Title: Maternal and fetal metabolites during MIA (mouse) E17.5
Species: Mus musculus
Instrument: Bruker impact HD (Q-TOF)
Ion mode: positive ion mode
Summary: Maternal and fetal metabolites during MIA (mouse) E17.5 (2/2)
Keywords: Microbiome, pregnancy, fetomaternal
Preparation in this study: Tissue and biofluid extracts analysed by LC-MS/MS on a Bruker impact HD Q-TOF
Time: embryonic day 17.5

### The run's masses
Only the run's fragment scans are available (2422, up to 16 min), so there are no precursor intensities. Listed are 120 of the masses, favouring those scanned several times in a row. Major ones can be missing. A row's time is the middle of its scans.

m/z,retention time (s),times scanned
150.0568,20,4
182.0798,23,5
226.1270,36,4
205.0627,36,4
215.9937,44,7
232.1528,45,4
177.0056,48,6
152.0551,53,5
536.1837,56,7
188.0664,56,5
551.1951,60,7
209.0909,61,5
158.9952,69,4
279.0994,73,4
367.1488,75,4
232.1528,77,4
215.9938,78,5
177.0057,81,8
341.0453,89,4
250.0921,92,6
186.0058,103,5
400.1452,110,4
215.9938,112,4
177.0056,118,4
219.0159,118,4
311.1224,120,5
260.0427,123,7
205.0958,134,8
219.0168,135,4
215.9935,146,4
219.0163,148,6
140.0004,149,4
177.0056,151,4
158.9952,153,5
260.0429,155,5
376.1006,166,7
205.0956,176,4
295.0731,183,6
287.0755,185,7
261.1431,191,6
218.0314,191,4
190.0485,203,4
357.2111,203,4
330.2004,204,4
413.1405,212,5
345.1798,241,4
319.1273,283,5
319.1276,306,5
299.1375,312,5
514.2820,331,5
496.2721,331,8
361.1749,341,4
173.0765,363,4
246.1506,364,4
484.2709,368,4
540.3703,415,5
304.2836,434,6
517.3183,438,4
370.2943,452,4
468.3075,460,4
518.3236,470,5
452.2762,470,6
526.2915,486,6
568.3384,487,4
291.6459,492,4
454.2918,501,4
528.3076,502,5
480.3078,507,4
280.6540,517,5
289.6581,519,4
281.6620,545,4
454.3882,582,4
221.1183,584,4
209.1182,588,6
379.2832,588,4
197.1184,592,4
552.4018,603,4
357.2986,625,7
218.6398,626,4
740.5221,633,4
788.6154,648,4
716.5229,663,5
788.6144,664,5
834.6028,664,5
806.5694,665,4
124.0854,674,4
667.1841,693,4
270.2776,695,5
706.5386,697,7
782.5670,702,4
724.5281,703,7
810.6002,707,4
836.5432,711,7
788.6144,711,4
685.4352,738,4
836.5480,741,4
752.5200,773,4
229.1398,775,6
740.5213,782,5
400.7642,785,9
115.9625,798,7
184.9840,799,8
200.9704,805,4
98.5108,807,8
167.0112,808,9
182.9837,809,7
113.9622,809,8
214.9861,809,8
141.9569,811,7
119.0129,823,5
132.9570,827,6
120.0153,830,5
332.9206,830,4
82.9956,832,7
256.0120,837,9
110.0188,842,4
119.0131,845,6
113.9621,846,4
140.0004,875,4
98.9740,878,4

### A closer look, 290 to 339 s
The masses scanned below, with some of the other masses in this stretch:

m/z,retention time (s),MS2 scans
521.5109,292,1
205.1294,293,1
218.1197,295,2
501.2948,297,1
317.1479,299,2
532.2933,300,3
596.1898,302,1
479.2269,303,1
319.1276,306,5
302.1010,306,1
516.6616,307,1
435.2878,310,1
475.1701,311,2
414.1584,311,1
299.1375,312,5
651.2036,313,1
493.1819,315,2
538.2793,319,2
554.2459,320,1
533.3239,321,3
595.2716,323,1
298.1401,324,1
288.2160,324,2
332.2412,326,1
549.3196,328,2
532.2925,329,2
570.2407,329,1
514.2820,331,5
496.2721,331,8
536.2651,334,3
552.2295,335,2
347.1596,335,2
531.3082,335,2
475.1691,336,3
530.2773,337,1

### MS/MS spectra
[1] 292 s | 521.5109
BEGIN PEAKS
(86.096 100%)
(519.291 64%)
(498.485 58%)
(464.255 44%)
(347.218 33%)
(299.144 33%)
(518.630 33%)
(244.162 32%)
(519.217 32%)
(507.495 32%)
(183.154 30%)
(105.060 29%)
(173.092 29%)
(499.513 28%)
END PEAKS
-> By mass alone: 86.096 C5H12N+. Commonly read as 86.096 (leucine or isoleucine immonium), though other structures fit.

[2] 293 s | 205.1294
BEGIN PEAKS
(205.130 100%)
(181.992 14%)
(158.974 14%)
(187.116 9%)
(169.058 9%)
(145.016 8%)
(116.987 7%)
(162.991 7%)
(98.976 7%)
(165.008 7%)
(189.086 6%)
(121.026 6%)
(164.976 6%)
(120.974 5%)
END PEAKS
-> Ion formula probably C10H18N2NaO+. This ion alone may not settle the call.

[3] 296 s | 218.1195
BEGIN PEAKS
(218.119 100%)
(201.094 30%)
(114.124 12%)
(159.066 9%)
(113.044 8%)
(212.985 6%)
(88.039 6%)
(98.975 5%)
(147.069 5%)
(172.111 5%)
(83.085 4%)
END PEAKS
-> Ion formula probably C10H20NO2S+. This spectrum alone may not be enough to confirm it.
Possible structures for C10H19NO2S [M+H]+ (probability): 2-hexyl-1,3-thiazolidine-4-carboxylic acid, CCCCCCC1NC(C(=O)O)CS1 (24%) | not listed (76%)
Peak formulas, by exact mass: m/z 218.119 C10H20NO2S+ precursor | m/z 201.094 C10H17O2S+ loss of NH3 | m/z 88.039 C3H6NO2+ loss of C7H14S | m/z 83.085 C6H11+ loss of C4H9NO2S

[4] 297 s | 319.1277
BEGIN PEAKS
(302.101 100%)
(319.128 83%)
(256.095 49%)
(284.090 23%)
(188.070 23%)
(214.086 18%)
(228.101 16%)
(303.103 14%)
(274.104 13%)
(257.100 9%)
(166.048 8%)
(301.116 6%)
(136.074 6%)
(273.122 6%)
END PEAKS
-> The ion is C16H19N2O5+.
Peak formulas, by exact mass: m/z 319.128 C16H19N2O5+ precursor | m/z 302.101 C16H16NO5+ loss of NH3 | m/z 301.116 C16H17N2O4+ loss of H2O | m/z 284.090 C16H14NO4+ loss of H2O + NH3 | m/z 274.104 C15H16NO4+ loss of CH3NO | m/z 273.122 C15H17N2O3+ loss of CH2O2 | m/z 256.095 C15H14NO3+ loss of CH5NO2 | m/z 228.101 C14H14NO2+ loss of C2H5NO3 | m/z 214.086 C13H12NO2+ loss of C3H7NO3 | m/z 188.070 C11H10NO2+ loss of C5H9NO3 | m/z 166.048 C8H8NO3+ loss of C8H11NO2 | m/z 136.074 C8H10NO+ loss of C8H9NO4

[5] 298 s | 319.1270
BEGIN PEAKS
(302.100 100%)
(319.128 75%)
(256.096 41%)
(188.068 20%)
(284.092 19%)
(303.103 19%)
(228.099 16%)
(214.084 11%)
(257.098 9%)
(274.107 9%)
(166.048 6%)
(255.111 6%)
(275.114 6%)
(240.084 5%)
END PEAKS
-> The ion is C16H19N2O5+.
Peak formulas, by exact mass: m/z 319.128 C16H19N2O5+ precursor | m/z 302.100 C16H16NO5+ loss of NH3 | m/z 274.107 C15H16NO4+ loss of CH3NO | m/z 256.096 C15H14NO3+ loss of CH5NO2 | m/z 255.111 C15H15N2O2+ loss of CH2O2 + H2O | m/z 240.084 C11H14NO5+ loss of C5H5N | m/z 228.099 C14H14NO2+ loss of C2H5NO3 | m/z 214.084 C13H12NO2+ loss of C3H7NO3 | m/z 188.068 C11H10NO2+ loss of C5H9NO3 | m/z 166.048 C8H8NO3+ loss of C8H11NO2

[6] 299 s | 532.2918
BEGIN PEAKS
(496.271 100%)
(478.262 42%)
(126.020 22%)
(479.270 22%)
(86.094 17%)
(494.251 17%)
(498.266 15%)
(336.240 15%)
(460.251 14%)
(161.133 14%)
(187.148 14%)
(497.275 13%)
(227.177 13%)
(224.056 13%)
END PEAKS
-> C26H46NO8S+; most likely C26H45NO8S as [M+H]+. No structure assigned. Likely class: Steroids and steroid derivatives.
Possible structures for C26H45NO8S [M+H]+ (probability): CC(CC(O)C(=O)NCCS(=O)(=O)O)C1CC(O)C2C3C(O)CC4CC(O)CCC4(C)C3CCC12C (15%) | CC(CC(O)C(=O)NCCS(=O)(=O)O)C1CCC2C3C(O)C(O)C4CC(O)CCC4(C)C3CCC12C (in silico) (6%) | CC12CCC(O)CC1CC(O)C1C2CCC2(C)C(C(CO)CC(O)C(=O)NCCS(=O)(=O)O)CCC12 (in silico) (3%) | not listed (76%)
Peak formulas, by exact mass: m/z 496.271 C26H42NO6S+ loss of 2 H2O | m/z 460.251 C26H38NO4S+ | m/z 336.240 C24H32O+• | m/z 227.177 C17H23+ | m/z 224.056 C7H14NO5S+ | m/z 126.020 C2H8NO3S+

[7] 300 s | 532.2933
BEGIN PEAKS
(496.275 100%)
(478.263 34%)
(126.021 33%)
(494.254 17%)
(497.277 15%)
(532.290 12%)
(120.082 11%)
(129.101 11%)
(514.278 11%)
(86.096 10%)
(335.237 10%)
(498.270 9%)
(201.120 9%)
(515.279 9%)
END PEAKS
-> Ion formula probably C26H46NO8S+.

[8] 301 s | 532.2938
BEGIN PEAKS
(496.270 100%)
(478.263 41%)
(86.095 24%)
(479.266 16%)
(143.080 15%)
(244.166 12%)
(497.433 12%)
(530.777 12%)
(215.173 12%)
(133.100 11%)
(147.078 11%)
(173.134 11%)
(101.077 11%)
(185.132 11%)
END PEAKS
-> Ion formula probably C26H46NO8S+. A better scan would help confirm this.
Possible structures for C26H45NO8S [M+H]+ (probability): CCC12CCC(O)CC1C(O)C(O)C1C3CCC(C(C)CCC(=O)NCCS(=O)(=O)O)C3C(O)CC12 (16%) | CC(CC(O)C(=O)NCCS(=O)(=O)O)C1CC(O)C2C3C(O)CC4CC(O)CCC4(C)C3CCC12C (8%) | CC(CCC(=O)NCCS(=O)(=O)O)C1CCC2C3C(O)CC4C(O)C(O)CCC4(C)C3CC(O)C12C (5%) | not listed (71%)
Peak formulas, by exact mass: m/z 496.270 C26H42NO6S+ loss of 2 H2O | m/z 244.166 C16H22NO+ | m/z 185.132 C14H17+ | m/z 173.134 C10H21S+ | m/z 133.100 C10H13+ | m/z 86.095 C5H12N+

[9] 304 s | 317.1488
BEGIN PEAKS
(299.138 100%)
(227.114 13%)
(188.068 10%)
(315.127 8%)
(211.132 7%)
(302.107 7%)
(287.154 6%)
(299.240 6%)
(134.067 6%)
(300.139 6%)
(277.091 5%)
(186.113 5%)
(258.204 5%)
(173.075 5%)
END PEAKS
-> C17H21N2O4+; most likely C17H20N2O4 as [M+H]+. No structure assigned.
Peak formulas, by exact mass: m/z 299.138 C17H19N2O3+ loss of H2O | m/z 227.114 C14H15N2O+ loss of C3H6O3 | m/z 188.068 C11H10NO2+ loss of C6H11NO2

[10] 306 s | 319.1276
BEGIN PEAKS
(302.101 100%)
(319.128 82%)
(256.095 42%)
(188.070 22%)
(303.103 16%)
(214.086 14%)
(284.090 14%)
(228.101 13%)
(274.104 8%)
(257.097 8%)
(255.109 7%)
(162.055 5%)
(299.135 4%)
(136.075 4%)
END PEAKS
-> The ion is C16H19N2O5+.
Peak formulas, by exact mass: m/z 319.128 C16H19N2O5+ precursor | m/z 302.101 C16H16NO5+ loss of NH3 | m/z 284.090 C16H14NO4+ loss of H2O + NH3 | m/z 274.104 C15H16NO4+ loss of CH3NO | m/z 256.095 C15H14NO3+ loss of CH5NO2 | m/z 255.109 C15H15N2O2+ loss of CH2O2 + H2O | m/z 228.101 C14H14NO2+ loss of C2H5NO3 | m/z 214.086 C13H12NO2+ loss of C3H7NO3 | m/z 188.070 C11H10NO2+ loss of C5H9NO3

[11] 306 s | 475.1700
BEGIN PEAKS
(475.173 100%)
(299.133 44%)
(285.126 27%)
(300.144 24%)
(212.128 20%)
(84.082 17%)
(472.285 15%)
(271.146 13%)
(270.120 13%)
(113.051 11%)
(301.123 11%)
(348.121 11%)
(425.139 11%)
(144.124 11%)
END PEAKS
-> No annotation.

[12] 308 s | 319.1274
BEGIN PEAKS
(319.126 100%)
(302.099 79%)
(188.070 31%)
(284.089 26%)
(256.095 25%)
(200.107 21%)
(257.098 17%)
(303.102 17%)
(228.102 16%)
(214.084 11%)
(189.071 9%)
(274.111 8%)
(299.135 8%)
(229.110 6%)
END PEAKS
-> The ion is C16H19N2O5+.
Peak formulas, by exact mass: m/z 319.126 C16H19N2O5+ precursor | m/z 302.099 C16H16NO5+ loss of NH3 | m/z 284.089 C16H14NO4+ loss of H2O + NH3 | m/z 256.095 C15H14NO3+ loss of CH5NO2 | m/z 214.084 C13H12NO2+ loss of C3H7NO3 | m/z 188.070 C11H10NO2+ loss of C5H9NO3

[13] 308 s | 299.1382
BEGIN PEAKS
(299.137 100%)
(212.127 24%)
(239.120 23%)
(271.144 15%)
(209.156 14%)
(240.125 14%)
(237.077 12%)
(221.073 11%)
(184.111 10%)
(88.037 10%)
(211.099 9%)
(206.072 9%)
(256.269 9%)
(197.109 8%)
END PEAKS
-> Ion formula probably C17H19N2O3+.

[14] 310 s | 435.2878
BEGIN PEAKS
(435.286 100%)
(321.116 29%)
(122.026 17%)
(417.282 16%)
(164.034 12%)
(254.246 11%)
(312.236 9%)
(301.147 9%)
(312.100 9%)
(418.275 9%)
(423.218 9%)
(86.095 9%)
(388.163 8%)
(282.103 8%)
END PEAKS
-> By mass alone: 86.095 C5H12N+. Commonly read as 86.095 (leucine or isoleucine immonium), though other structures fit.

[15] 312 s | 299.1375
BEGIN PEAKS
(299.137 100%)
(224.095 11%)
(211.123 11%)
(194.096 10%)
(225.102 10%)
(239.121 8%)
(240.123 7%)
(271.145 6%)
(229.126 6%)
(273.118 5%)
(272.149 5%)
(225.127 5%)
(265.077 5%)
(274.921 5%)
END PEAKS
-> Ion formula probably C17H19N2O3+. A better scan would help confirm this.

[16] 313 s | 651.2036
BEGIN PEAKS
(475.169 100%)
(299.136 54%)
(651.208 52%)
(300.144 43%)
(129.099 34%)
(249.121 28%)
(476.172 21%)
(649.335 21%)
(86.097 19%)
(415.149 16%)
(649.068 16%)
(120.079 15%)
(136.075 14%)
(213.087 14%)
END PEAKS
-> Losses from the precursor: C6H8O6 to 475.169. By mass alone: 136.075 C8H10NO+, 86.097 C5H12N+. Commonly read as 86.097 (leucine or isoleucine immonium), though other structures fit.

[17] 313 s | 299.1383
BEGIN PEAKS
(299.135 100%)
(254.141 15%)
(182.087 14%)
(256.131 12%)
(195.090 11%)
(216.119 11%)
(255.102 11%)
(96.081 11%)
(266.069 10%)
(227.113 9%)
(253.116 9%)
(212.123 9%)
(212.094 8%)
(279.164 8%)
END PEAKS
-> Ion formula probably C17H19N2O3+.

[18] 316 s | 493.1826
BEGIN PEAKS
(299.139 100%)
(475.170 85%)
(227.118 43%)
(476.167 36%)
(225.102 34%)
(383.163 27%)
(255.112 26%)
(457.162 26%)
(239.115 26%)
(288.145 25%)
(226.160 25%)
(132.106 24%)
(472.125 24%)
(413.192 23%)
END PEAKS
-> Losses from the precursor: H2O to 475.170. Tentative formulas, best first: C25H29F3N2O3P+, score 0.08.

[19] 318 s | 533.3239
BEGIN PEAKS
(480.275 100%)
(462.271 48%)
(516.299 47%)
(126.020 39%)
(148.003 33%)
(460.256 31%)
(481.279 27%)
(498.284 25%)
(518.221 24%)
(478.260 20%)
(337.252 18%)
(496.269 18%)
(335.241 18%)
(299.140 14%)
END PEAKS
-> C26H49N2O7S+; most likely C26H45NO7S as [M+NH4]+. No structure assigned. Likely class: Steroids and steroid derivatives.
Possible structures for C26H45NO7S [M+NH4]+ (probability): taurohyocholic acid, CC(CCC(=O)NCCS(=O)(=O)O)C1CCC2C3C(O)C(O)C4CC(O)CCC4(C)C3CCC12C (9%) | CC(CCC(=O)NCCS(=O)(=O)O)C1CCC2C3(O)CCC4CC(O)CCC4(C)C3CC(O)C12C (6%) | CC(CCC(=O)O)C1CCC2C3C(O)CC4CC(NCCS(=O)(=O)O)CCC4(C)C3CC(O)C12C (4%) | not listed (81%)
Peak formulas, by exact mass: m/z 498.284 C26H44NO6S+ loss of H2O + NH3 | m/z 480.275 C26H42NO5S+ loss of 2 H2O + NH3 | m/z 460.256 C22H40N2O6S+• | m/z 335.241 C17H35O6+ loss of C9H14N2OS | m/z 299.140 C14H23N2O3S+ | m/z 126.020 C2H8NO3S+

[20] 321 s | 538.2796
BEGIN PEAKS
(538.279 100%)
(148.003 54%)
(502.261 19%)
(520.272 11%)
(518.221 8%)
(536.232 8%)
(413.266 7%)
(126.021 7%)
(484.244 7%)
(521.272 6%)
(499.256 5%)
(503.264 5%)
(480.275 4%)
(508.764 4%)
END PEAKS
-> Comes out with scan 19, and the two masses fit one molecule, C26H45NO7S, as [M+NH4]+ there and [M+Na]+ here. That would make the ion C26H45NNaO7S+.
Peak formulas, by exact mass: m/z 538.279 C26H45NNaO7S+ precursor | m/z 521.272 C26H44NNaO6S+• | m/z 480.275 C26H42NO5S+ | m/z 126.021 C2H8NO3S+

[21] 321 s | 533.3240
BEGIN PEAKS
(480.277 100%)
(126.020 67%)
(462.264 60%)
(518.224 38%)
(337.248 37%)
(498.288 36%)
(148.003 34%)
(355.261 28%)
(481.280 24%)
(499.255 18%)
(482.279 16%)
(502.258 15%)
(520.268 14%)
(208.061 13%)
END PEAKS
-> The ion is C26H49N2O7S+. A better scan would help confirm this.
Peak formulas, by exact mass: m/z 482.279 C25H42N2O5S+• | m/z 462.264 C26H40NO4S+ | m/z 208.061 C7H14NO4S+ | m/z 126.020 C2H8NO3S+

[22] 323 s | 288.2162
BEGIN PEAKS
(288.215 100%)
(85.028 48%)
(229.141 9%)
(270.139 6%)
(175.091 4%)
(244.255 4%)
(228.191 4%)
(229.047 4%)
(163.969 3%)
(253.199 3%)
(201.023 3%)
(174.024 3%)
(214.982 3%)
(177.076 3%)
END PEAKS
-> The ion is C15H30NO4+. Likely class: Fatty Acyls.
Peak formulas, by exact mass: m/z 288.215 C15H30NO4+ precursor | m/z 229.141 C12H21O4+ loss of C3H9N | m/z 85.028 C4H5O2+

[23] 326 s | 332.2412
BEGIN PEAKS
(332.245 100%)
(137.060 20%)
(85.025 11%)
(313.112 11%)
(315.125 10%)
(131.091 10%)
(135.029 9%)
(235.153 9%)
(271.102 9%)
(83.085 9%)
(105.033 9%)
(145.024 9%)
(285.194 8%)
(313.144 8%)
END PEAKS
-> By mass alone: 83.085 C6H11+.

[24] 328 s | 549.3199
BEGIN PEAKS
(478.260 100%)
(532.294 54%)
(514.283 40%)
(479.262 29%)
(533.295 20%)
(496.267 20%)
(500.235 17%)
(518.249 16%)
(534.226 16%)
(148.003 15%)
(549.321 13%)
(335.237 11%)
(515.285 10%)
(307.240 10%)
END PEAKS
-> Ion formula probably C26H49N2O8S+.

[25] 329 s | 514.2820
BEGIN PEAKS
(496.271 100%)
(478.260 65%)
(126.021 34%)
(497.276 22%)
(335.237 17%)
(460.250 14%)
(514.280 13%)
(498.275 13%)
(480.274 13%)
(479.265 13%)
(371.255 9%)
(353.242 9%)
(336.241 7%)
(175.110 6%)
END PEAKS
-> C26H44NO7S+; most likely C26H43NO7S as [M+H]+. No structure assigned. Likely class: Steroids and steroid derivatives.
Possible structures for C26H43NO7S [M+H]+ (probability): CC(CCC(=O)NCCS(=O)(=O)O)C1CCC2C3C(=O)C(O)C4CC(O)CCC4(C)C3CCC12C (in silico) (11%) | 7-oxo-taurodeoxycholate, CC(CCC(=O)NCCS(=O)(=O)O)C1CCC2C3C(=O)CC4CC(O)CCC4(C)C3CC(O)C12C (9%) | not listed (80%)
Peak formulas, by exact mass: m/z 514.280 C26H44NO7S+ precursor | m/z 496.271 C26H42NO6S+ loss of H2O | m/z 478.260 C26H40NO5S+ loss of 2 H2O | m/z 460.250 C26H38NO4S+ loss of 3 H2O | m/z 353.242 C24H33O2+ | m/z 335.237 C21H35OS+ loss of C5H9NO6 | m/z 175.110 C12H15O+ | m/z 126.021 C2H8NO3S+

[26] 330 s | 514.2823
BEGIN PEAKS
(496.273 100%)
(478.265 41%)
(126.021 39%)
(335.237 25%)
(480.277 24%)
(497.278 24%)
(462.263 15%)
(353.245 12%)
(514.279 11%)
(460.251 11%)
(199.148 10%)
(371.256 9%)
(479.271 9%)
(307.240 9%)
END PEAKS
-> C26H44NO7S+; most likely C26H43NO7S as [M+H]+. No structure assigned.

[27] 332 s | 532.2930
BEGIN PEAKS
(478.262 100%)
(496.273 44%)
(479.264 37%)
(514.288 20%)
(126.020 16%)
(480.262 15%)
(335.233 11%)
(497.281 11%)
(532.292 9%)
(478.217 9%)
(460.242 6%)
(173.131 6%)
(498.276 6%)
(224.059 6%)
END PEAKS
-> Ion formula probably C26H46NO8S+. A better scan would help confirm this.

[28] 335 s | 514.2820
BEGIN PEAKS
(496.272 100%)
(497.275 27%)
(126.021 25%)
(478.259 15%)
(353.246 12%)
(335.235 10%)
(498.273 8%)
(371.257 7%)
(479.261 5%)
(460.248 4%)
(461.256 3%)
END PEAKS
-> C26H44NO7S+; most likely C26H43NO7S as [M+H]+. No structure assigned.

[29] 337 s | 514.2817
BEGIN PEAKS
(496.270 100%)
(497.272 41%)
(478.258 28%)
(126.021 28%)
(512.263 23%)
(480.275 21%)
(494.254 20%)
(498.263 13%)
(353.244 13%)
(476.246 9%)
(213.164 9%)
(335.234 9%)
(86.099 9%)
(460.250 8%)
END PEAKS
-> C26H44NO7S+; most likely C26H43NO7S as [M+H]+. No structure assigned. Likely class: Steroids and steroid derivatives. A better scan would help confirm this.
Possible structures for C26H43NO7S [M+H]+ (probability): CC(CCC(=O)NCCS(=O)(=O)O)C1CCC2C3C(=O)C(O)C4CC(O)CCC4(C)C3CCC12C (in silico) (10%) | 7-oxo-taurodeoxycholate, CC(CCC(=O)NCCS(=O)(=O)O)C1CCC2C3C(=O)CC4CC(O)CCC4(C)C3CC(O)C12C (8%) | not listed (82%)
Peak formulas, by exact mass: m/z 498.263 C26H42O7S+• | m/z 496.270 C26H42NO6S+ loss of H2O | m/z 478.258 C26H40NO5S+ loss of 2 H2O | m/z 460.250 C26H38NO4S+ loss of 3 H2O | m/z 353.244 C24H33O2+ | m/z 335.234 C24H31O+ | m/z 213.164 C13H25S+ | m/z 126.021 C2H8NO3S+

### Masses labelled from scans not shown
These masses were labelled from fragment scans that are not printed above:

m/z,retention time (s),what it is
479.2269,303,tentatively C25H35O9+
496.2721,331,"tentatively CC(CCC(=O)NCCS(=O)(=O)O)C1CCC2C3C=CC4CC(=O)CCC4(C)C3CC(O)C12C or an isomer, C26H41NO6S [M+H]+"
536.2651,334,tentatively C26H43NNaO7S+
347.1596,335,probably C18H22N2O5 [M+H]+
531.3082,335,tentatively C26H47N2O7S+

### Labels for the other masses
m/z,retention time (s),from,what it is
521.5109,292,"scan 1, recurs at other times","no label (perhaps background, or a peak's tail)"
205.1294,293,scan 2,tentatively C10H18N2NaO+
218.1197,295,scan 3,tentatively C10H20NO2S+
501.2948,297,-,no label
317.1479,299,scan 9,probably C17H20N2O4 [M+H]+
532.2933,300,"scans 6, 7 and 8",probably C26H45NO8S [M+H]+
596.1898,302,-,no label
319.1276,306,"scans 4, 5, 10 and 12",C16H19N2O5+
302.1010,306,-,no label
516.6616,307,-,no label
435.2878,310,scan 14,no label
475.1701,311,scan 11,no label
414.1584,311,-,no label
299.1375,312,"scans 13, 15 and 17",tentatively C17H19N2O3+
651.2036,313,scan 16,no label
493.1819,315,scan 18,no label
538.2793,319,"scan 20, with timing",probably [M+Na]+ of the molecule that gives 533.3239 (C26H45NO7S)
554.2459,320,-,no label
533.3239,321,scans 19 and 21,probably C26H45NO7S [M+NH4]+
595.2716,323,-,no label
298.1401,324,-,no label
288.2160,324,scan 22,C15H30NO4+
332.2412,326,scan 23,no label
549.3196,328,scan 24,tentatively C26H49N2O8S+
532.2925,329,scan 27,tentatively C26H46NO8S+
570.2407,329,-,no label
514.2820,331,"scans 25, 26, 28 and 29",probably C26H43NO7S [M+H]+
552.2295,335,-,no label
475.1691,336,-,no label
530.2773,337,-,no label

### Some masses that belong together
- At 321 s, 2 masses probably come from one molecule, C26H45NO7S: 533.3239 [M+NH4]+ and 538.2793 [M+Na]+.